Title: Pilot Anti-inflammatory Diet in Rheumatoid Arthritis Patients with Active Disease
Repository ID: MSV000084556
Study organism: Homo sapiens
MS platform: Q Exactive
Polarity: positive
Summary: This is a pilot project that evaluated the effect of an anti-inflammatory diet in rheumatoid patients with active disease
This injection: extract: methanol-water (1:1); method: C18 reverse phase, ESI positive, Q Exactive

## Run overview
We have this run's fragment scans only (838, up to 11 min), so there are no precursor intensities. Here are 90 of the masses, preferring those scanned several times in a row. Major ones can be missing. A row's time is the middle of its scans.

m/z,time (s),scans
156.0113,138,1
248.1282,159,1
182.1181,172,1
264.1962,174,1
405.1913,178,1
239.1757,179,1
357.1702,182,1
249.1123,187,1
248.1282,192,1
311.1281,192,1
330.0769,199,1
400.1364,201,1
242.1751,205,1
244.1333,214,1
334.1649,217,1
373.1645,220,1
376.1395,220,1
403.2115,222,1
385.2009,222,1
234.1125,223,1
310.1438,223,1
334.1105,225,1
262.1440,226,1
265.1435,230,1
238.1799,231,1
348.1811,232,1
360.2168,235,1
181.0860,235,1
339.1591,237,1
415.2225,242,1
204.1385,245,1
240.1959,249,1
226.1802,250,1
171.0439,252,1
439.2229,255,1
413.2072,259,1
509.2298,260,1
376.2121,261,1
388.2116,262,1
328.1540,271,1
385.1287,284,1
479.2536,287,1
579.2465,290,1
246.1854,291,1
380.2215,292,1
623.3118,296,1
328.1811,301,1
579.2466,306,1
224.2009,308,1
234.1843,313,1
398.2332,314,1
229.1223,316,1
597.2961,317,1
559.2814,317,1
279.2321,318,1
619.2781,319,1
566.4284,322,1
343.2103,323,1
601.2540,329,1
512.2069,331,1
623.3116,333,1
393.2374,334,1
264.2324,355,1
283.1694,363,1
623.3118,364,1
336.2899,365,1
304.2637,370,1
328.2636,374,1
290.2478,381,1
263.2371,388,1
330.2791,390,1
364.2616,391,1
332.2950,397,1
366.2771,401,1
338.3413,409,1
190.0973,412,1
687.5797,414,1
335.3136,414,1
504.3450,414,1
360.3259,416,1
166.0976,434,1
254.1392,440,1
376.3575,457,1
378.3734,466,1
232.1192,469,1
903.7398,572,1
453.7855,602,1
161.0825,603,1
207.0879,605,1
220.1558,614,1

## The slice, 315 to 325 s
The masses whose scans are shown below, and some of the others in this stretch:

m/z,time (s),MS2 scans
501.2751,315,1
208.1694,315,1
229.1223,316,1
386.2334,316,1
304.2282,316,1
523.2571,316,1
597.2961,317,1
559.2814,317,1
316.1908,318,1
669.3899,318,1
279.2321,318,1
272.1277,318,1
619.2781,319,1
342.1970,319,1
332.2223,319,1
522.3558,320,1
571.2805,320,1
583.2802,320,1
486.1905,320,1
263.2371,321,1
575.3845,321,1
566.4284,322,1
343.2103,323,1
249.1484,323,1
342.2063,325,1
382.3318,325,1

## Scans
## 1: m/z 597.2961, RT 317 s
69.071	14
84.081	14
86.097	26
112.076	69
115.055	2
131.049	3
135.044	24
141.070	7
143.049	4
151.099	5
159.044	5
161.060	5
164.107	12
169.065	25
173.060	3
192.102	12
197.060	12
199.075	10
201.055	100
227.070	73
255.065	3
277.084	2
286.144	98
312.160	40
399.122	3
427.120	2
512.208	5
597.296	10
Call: Likely formula C36H40N2O6 ([M+H]+, ion C36H41N2O6+). Estimated probability 0.96. Class: Benzodioxoles.
Assigned peaks:
597.296 precursor
512.208 C31H30NO6+ (C5H11N lost)
312.160 C19H22NO3+
286.144 C17H20NO3+
227.070 C14H11O3+
201.055 C12H9O3+
197.060 C13H9O2+
192.102 C11H14NO2+
169.065 C12H9O+
164.107 C10H14NO+
161.060 C10H9O2+
159.044 C10H7O2+
141.070 C11H9+
135.044 C8H7O2+
112.076 C6H10NO+
86.097 C5H12N+
84.081 C5H10N+
69.071 C5H9+
Structure candidates for C36H40N2O6 [M+H]+, most likely first:
0.10 O=C(C=CC1C(C=Cc2ccc3c(c2)OCO3)C(C=Cc2ccc3c(c2)OCO3)C1C(=O)N1CCCCC1)N1CCCCC1
0.08 O=C(C=CC1C(C=Cc2ccc3c(c2)OCO3)C(C=CC(=O)N2CCCCC2)C1c1ccc2c(c1)OCO2)N1CCCCC1 (in silico)
0.06 Pipercyclobutanamide B, O=C(C=CC1C(C=CC=Cc2ccc3c(c2)OCO3)C(C(=O)N2CCCCC2)C1c1ccc2c(c1)OCO2)N1CCCCC1
0.76 something else

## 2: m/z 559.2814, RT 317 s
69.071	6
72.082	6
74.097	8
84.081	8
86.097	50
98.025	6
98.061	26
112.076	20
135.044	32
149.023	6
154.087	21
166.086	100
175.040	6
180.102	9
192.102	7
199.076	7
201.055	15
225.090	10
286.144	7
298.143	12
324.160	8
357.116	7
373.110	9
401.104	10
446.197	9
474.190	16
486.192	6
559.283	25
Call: Ion formula probably C33H39N2O6+. Estimated probability 0.53. Class: Benzodioxoles.
Assigned peaks:
559.283 precursor
486.192 C29H28NO6+ (C4H11N lost)
446.197 C27H28NO5+
401.104 C24H17O6+
324.160 C20H22NO3+
298.143 C18H20NO3+
286.144 C17H20NO3+
201.055 C12H9O3+
199.076 C13H11O2+
192.102 C11H14NO2+
180.102 C10H14NO2+
175.040 C10H7O3+
166.086 C9H12NO2+
154.087 C8H12NO2+
149.023 C8H5O3+
135.044 C8H7O2+
112.076 C6H10NO+
98.061 C5H8NO+
98.025 C4H4NO2+
86.097 C5H12N+
84.081 C5H10N+
74.097 C4H12N+
72.082 C4H10N+
69.071 C5H9+
Structure candidates for C33H38N2O6 [M+H]+, most likely first:
0.15 O=C(C1C=CC(c2ccc3c(c2)OCO3)C(C(=O)N2CCCC2)C1CCc1ccc2c(c1)OCO2)N1CCCCC1
0.85 something else

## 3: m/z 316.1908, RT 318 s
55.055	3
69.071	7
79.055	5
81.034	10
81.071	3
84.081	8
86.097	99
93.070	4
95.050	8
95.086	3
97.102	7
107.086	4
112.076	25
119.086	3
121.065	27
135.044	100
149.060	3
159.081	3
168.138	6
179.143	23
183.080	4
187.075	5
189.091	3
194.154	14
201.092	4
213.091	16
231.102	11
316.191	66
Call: [M+H]+ of C19H25NO3, probably piperettine, O=C(CCCCC=Cc1ccc2c(c1)OCO2)N1CCCCC1. Estimated probability 0.77. Class: Benzodioxoles.
Assigned peaks:
316.191 precursor
231.102 C14H15O3+ (piece *C(=O)CCCCC=Cc1ccc2c(c1)OCO2)
213.091 C14H13O2+
194.154 C12H20NO+ (piece *C=CCCCCC(=O)N1CCCCC1)
187.075 C12H11O2+
183.080 C13H11O+
179.143 C12H19O+
168.138 C10H18NO+ (piece *CCCCC(=O)N1CCCCC1)
135.044 C8H7O2+
121.065 C8H9O+
112.076 C6H10NO+ (piece *C(=O)N1CCCCC1)
97.102 C7H13+
95.050 C6H7O+
93.070 C7H9+
86.097 C5H12N+ (piece *N1CCCCC1)
84.081 C5H10N+ tetrahydropyridinium (piperidine type)
81.034 C5H5O+
79.055 C6H7+
69.071 C5H9+
Structure candidates for C19H25NO3 [M+H]+, most likely first:
0.77 piperettine, O=C(CCCCC=Cc1ccc2c(c1)OCO2)N1CCCCC1
0.23 something else

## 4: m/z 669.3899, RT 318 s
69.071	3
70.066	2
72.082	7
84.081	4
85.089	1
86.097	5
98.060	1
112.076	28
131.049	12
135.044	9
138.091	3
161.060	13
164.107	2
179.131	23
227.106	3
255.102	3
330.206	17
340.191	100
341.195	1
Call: Tentative formulas, best first: C41H53N2O6+, score 0.20. By mass alone: 112.076 C6H10NO+, 86.097 C5H12N+.

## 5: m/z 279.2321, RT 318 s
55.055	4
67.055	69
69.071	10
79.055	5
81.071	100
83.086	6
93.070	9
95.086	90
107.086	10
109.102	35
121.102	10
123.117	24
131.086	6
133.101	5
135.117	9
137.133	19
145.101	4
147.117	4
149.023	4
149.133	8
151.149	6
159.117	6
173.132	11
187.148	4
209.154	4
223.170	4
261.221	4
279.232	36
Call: The ion is C18H31O2+. Estimated probability 1.00. Class: Fatty Acyls.
Assigned peaks:
279.232 precursor
261.221 C18H29O+ (H2O lost)
223.170 C14H23O2+ (C4H8 lost)
209.154 C13H21O2+ (C5H10 lost)
151.149 C11H19+
149.133 C11H17+
137.133 C10H17+
135.117 C10H15+
133.101 C10H13+
131.086 C10H11+
123.117 C9H15+
121.102 C9H13+
109.102 C8H13+
107.086 C8H11+
95.086 C7H11+
93.070 C7H9+
83.086 C6H11+
81.071 C6H9+
79.055 C6H7+
69.071 C5H9+
67.055 C5H7+

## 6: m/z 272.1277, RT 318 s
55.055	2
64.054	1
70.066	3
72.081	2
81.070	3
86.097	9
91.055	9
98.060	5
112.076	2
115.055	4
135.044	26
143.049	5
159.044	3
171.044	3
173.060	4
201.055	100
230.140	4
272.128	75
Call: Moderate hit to Piperyline, O=C(C=CC=Cc1ccc2c(c1)OCO2)N1CCCC1; C16H17NO3 as [M+H]+. The formula is firmer than the structure. Compound class: Organoheterocyclic compounds > Benzodioxoles.
Assigned peaks:
272.128 precursor
201.055 C12H9O3+ (C4H9N lost)
173.060 C11H9O2+ (C5H9NO lost)
171.044 C11H7O2+
159.044 C10H7O2+
143.049 C10H7O+
135.044 C8H7O2+
115.055 C9H7+
98.060 C5H8NO+

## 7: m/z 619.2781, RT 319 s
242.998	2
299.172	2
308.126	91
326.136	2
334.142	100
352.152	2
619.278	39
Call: Comes out with scan 1, and the two masses fit one molecule, C36H40N2O6, as [M+H]+ there and [M+Na]+ here. So this ion is probably C36H40N2NaO6+.
Assigned peaks:
619.278 precursor
334.142 C19H21NNaO3+
308.126 C17H19NNaO3+

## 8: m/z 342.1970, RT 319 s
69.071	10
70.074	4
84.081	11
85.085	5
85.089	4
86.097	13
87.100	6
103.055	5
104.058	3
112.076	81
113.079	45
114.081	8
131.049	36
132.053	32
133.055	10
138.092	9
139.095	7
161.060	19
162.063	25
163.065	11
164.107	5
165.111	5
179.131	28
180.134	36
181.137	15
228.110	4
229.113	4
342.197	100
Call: By mass alone: 138.092 C8H12NO+, 112.076 C6H10NO+, 103.055 C8H7+, 86.097 C5H12N+, 84.081 C5H10N+. Possible markers: 86.097 (leucine or isoleucine immonium).

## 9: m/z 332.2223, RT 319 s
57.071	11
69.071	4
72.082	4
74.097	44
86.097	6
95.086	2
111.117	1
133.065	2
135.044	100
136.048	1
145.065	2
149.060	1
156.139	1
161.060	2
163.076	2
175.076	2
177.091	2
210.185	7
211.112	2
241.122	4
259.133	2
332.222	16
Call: The ion is C20H30NO3+. Estimated probability 1.00. Class: Benzodioxoles.
Assigned peaks:
332.222 precursor
210.185 C13H24NO+
135.044 C8H7O2+
86.097 C5H12N+
74.097 C4H12N+
69.071 C5H9+
57.071 C4H9+

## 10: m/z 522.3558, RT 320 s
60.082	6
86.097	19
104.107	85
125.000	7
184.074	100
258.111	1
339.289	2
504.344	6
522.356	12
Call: LPC 18:1, C26H52NO7P, [M+H]+; lysophosphatidylcholine by its class-specific fragments.
Assigned peaks:
522.356 precursor
504.344 C26H51NO6P+ (H2O lost)
184.074 C5H15NO4P+
125.000 C2H6O4P+
104.107 C5H14NO+
86.097 C5H12N+
60.082 C3H10N+

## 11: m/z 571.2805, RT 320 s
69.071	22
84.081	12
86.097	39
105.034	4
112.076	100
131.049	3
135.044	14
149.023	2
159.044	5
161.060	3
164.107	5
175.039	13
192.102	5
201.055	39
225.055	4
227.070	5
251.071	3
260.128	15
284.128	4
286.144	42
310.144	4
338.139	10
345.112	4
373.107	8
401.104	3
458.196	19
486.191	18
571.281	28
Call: Likely formula C34H38N2O6 ([M+H]+, ion C34H39N2O6+). Estimated probability 0.98. Class: Benzodioxoles.
Assigned peaks:
571.281 precursor
486.191 C29H28NO6+ (C5H11N lost)
458.196 C28H28NO5+
373.107 C23H17O5+
345.112 C22H17O4+
338.139 C20H20NO4+
310.144 C19H20NO3+
286.144 C17H20NO3+
284.128 C17H18NO3+
260.128 C15H18NO3+
227.070 C14H11O3+
201.055 C12H9O3+
192.102 C11H14NO2+
175.039 C10H7O3+
164.107 C10H14NO+
159.044 C10H7O2+
135.044 C8H7O2+
112.076 C6H10NO+
86.097 C5H12N+
84.081 C5H10N+
69.071 C5H9+
Structure candidates for C34H38N2O6 [M+H]+, most likely first:
0.18 O=C(C1C=CC(c2ccc3c(c2)OCO3)C(C(=O)N2CCCCC2)C1C=Cc1ccc2c(c1)OCO2)N1CCCCC1
0.09 Pipercyclobutanamide A(rel), O=C(C=CC1C(C=Cc2ccc3c(c2)OCO3)C(C(=O)N2CCCCC2)C1c1ccc2c(c1)OCO2)N1CCCCC1
0.09 O=C(C1C=CC(c2ccc3c(c2)OCO3)C(C=Cc2ccc3c(c2)OCO3)C1C(=O)N1CCCCC1)N1CCCCC1
0.08 O=C(C=CC1C(c2ccc3c(c2)OCO3)C=CC(C(=O)N2CCCCC2)C1c1ccc2c(c1)OCO2)N1CCCCC1
0.03 O=C(C=CC1C(c2ccc3c(c2)OCO3)C(C=CC(=O)N2CCCCC2)C1c1ccc2c(c1)OCO2)N1CCCCC1
0.53 something else

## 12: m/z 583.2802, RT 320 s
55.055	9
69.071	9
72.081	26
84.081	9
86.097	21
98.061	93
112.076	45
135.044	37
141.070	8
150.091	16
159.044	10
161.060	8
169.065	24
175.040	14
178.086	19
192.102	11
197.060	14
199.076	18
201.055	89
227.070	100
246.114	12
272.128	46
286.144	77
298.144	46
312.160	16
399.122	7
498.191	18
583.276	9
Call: Tentative formulas, best first: C35H39N2O6+, score 0.40. By mass alone: 150.091 C9H12NO+, 141.070 C11H9+, 112.076 C6H10NO+, 98.061 C5H8NO+, 86.097 C5H12N+, 84.081 C5H10N+, 72.081 C4H10N+. Possible markers: 86.097 (leucine or isoleucine immonium).

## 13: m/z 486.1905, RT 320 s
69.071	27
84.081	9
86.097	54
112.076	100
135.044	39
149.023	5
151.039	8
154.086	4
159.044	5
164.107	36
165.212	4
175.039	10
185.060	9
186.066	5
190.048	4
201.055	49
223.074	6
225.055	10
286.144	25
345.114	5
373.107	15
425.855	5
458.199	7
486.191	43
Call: Tentative formulas, best first: C29H28NO6+, score 0.30. By mass alone: 112.076 C6H10NO+, 86.097 C5H12N+, 84.081 C5H10N+. Possible markers: 86.097 (leucine or isoleucine immonium).

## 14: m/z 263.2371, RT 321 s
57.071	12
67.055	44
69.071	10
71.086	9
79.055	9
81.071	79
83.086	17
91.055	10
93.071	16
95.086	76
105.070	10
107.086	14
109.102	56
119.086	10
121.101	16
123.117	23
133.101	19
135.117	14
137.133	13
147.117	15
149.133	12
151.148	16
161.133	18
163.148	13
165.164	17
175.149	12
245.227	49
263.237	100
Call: The ion is C18H31O+. Estimated probability 1.00. Class: Fatty Acyls.
Assigned peaks:
263.237 precursor
245.227 C18H29+ (H2O lost)
175.149 C13H19+ (C5H12O lost)
165.164 C12H21+ (C6H10O lost)
163.148 C12H19+
161.133 C12H17+
151.148 C11H19+
149.133 C11H17+
147.117 C11H15+
137.133 C10H17+
135.117 C10H15+
133.101 C10H13+
123.117 C9H15+
121.101 C9H13+
119.086 C9H11+
109.102 C8H13+
107.086 C8H11+
105.070 C8H9+
95.086 C7H11+
93.071 C7H9+
91.055 C7H7+
83.086 C6H11+
81.071 C6H9+
79.055 C6H7+
71.086 C5H11+
69.071 C5H9+
67.055 C5H7+
57.071 C4H9+

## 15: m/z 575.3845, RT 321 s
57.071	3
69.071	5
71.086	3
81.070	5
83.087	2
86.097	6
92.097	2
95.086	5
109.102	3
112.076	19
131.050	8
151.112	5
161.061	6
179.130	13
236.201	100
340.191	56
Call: Tentative formulas, best first: C36H51N2O4+, score 0.69. Assuming C36H51N2O4+: peaks explained: 340.191 C21H26NO3+, 236.201 C15H26NO+, 161.061 C10H9O2+, 151.112 C10H15O+, 131.050 C9H7O+, 112.076 C6H10NO+, 95.086 C7H11+, 86.097 C5H12N+, 81.070 C6H9+, 69.071 C5H9+.

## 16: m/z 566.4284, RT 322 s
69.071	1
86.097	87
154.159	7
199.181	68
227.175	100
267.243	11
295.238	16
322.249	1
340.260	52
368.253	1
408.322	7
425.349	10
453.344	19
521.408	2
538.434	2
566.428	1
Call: Likely formula C30H55N5O5 ([M+H]+, ion C30H56N5O5+). Estimated probability 0.97. Class: Carboxylic acids and derivatives.
Assigned peaks:
566.428 precursor
453.344 C24H45N4O4+
425.349 C23H45N4O3+
408.322 C23H42N3O3+
340.260 C18H34N3O3+
295.238 C17H31N2O2+
267.243 C16H31N2O+
227.175 C12H23N2O2+
199.181 C11H23N2O+
154.159 C10H20N+
86.097 C5H12N+
Structure candidates for C30H55N5O5 [M+H]+, most likely first:
0.19 CC(C)CC1NC(=O)C(CC(C)C)NC(=O)C(CC(C)C)NC(=O)C(CC(C)C)NC(=O)C(CC(C)C)NC1=O
0.13 Viscumamide, CCC(C)C1NC(=O)C(CC(C)C)NC(=O)C(C(C)CC)NC(=O)C(CC(C)C)NC(=O)C(CC(C)C)NC1=O
0.07 Clavatustide C, CCC(C)C1NC(=O)C(CC(C)C)NC(=O)C(CC(C)C)NC(=O)C(CC(C)C)NC(=O)C(C(C)CC)NC1=O
0.07 Cyclo-(L-Ile-Leu-Leu-Leu-Leu), CCC(C)C1NC(=O)C(CC(C)C)NC(=O)C(CC(C)C)NC(=O)C(CC(C)C)NC(=O)C(CC(C)C)NC1=O
0.54 something else

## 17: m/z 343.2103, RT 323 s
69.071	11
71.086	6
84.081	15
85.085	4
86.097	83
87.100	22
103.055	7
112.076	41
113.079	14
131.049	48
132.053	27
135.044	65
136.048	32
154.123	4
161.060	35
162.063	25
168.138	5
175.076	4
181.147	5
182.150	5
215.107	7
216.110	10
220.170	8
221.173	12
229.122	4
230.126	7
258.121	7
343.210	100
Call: Ion formula probably C21H28NO3+. Estimated probability 0.89. Class: Benzodioxoles. The selected precursor is its M+1 isotope peak.

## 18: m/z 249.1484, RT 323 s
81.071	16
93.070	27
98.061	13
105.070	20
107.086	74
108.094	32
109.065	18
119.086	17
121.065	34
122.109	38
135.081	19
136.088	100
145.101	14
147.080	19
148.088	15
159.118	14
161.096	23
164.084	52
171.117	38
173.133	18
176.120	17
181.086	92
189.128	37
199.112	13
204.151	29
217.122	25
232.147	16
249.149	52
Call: The ion is C15H21O3+. Estimated probability 0.99.
Assigned peaks:
249.149 precursor
232.147 C15H20O2+•
217.122 C14H17O2+ (CH4O lost)
204.151 C14H20O+•
199.112 C14H15O+
189.128 C13H17O+ (C2H4O2 lost)
181.086 C10H13O3+ (C5H8 lost)
176.120 C12H16O+•
173.133 C13H17+ (C2H4O3 lost)
171.117 C13H15+ (C2H6O3 lost)
164.084 C10H12O2+•
161.096 C11H13O+ (C4H8O2 lost)
159.118 C12H15+ (C3H6O3 lost)
148.088 C10H12O+•
147.080 C10H11O+
145.101 C11H13+
136.088 C9H12O+•
135.081 C9H11O+
121.065 C8H9O+
119.086 C9H11+
109.065 C7H9O+
107.086 C8H11+
105.070 C8H9+
93.070 C7H9+
81.071 C6H9+

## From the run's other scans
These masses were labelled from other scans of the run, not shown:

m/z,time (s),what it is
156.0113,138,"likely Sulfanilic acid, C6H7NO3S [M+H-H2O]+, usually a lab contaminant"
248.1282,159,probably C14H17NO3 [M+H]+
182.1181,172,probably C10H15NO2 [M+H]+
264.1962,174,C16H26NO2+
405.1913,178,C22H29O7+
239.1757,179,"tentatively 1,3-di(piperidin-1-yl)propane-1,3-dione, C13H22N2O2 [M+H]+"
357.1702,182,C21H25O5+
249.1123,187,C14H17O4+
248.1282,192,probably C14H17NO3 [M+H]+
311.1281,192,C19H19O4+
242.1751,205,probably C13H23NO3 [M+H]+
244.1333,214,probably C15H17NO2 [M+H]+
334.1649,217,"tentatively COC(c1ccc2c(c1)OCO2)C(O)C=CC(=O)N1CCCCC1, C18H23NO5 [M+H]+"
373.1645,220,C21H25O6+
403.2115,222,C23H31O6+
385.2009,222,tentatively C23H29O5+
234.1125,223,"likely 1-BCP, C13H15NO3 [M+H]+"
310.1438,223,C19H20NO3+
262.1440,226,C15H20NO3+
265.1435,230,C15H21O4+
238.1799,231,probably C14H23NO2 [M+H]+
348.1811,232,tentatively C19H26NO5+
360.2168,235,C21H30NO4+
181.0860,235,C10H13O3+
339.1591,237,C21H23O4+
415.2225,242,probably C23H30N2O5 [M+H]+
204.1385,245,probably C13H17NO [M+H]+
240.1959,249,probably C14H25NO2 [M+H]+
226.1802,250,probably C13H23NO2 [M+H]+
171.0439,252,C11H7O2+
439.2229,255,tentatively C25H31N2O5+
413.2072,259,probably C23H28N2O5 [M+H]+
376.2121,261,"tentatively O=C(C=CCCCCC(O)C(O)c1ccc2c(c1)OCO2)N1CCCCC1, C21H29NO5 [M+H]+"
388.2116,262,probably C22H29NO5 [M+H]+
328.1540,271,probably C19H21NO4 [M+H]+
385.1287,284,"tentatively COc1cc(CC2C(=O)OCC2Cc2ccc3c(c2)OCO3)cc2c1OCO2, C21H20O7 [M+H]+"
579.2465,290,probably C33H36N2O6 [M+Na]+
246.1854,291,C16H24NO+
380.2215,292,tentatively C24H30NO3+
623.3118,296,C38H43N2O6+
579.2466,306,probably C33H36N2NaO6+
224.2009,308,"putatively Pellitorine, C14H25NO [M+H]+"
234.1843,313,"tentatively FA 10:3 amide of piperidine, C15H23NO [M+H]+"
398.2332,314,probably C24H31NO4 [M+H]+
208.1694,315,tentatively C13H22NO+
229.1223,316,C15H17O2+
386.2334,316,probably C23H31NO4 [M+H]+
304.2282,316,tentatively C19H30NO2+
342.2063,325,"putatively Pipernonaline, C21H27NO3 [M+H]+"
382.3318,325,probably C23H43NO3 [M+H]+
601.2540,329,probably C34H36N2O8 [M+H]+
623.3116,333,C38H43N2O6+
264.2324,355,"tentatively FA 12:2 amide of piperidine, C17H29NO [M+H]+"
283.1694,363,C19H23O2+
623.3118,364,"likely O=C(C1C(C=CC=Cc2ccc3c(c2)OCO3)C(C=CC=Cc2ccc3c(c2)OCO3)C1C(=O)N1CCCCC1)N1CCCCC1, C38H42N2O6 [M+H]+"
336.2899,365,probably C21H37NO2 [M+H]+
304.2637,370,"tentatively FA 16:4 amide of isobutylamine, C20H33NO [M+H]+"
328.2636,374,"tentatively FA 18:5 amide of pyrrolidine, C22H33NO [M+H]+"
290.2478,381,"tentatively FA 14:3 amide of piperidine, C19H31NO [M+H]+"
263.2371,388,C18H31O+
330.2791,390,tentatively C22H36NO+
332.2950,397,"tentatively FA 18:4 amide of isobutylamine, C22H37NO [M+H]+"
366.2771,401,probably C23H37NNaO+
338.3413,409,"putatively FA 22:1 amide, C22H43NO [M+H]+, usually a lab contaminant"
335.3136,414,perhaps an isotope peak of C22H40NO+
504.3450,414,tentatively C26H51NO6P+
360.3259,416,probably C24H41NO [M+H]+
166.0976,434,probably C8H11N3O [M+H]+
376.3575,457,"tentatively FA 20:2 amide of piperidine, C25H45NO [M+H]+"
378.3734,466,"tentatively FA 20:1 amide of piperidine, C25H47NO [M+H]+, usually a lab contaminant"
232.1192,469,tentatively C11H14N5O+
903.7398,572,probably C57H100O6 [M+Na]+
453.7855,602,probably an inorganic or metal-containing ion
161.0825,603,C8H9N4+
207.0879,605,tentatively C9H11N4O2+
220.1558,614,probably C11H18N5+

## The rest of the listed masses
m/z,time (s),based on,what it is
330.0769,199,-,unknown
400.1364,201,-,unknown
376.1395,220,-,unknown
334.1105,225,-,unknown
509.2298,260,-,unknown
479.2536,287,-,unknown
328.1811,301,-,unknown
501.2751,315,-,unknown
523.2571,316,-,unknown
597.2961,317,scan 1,probably C36H40N2O6 [M+H]+
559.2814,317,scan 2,tentatively C33H39N2O6+
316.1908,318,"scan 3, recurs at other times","likely piperettine, C19H25NO3 [M+H]+ (perhaps background, or a peak's tail)"
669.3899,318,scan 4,unknown
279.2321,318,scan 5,C18H31O2+
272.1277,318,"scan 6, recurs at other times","tentatively Piperyline or an isomer, C16H17NO3 [M+H]+ (perhaps background, or a peak's tail)"
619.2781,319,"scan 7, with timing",probably [M+Na]+ of the molecule that gives 597.2961 (C36H40N2O6)
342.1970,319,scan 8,unknown
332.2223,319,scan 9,C20H30NO3+
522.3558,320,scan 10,"LPC 18:1, C26H52NO7P [M+H]+"
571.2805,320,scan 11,probably C34H38N2O6 [M+H]+
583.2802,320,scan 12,unknown
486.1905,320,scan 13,unknown
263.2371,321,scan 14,C18H31O+
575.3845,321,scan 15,unknown
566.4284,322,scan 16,probably C30H55N5O5 [M+H]+
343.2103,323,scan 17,perhaps an isotope peak of C21H28NO3+
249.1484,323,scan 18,C15H21O3+
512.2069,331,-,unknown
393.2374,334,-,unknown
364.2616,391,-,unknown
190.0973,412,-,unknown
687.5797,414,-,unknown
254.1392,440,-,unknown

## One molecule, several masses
- At 317 s, 2 masses probably come from one molecule, C36H40N2O6: 597.2961 [M+H]+ and 619.2781 [M+Na]+.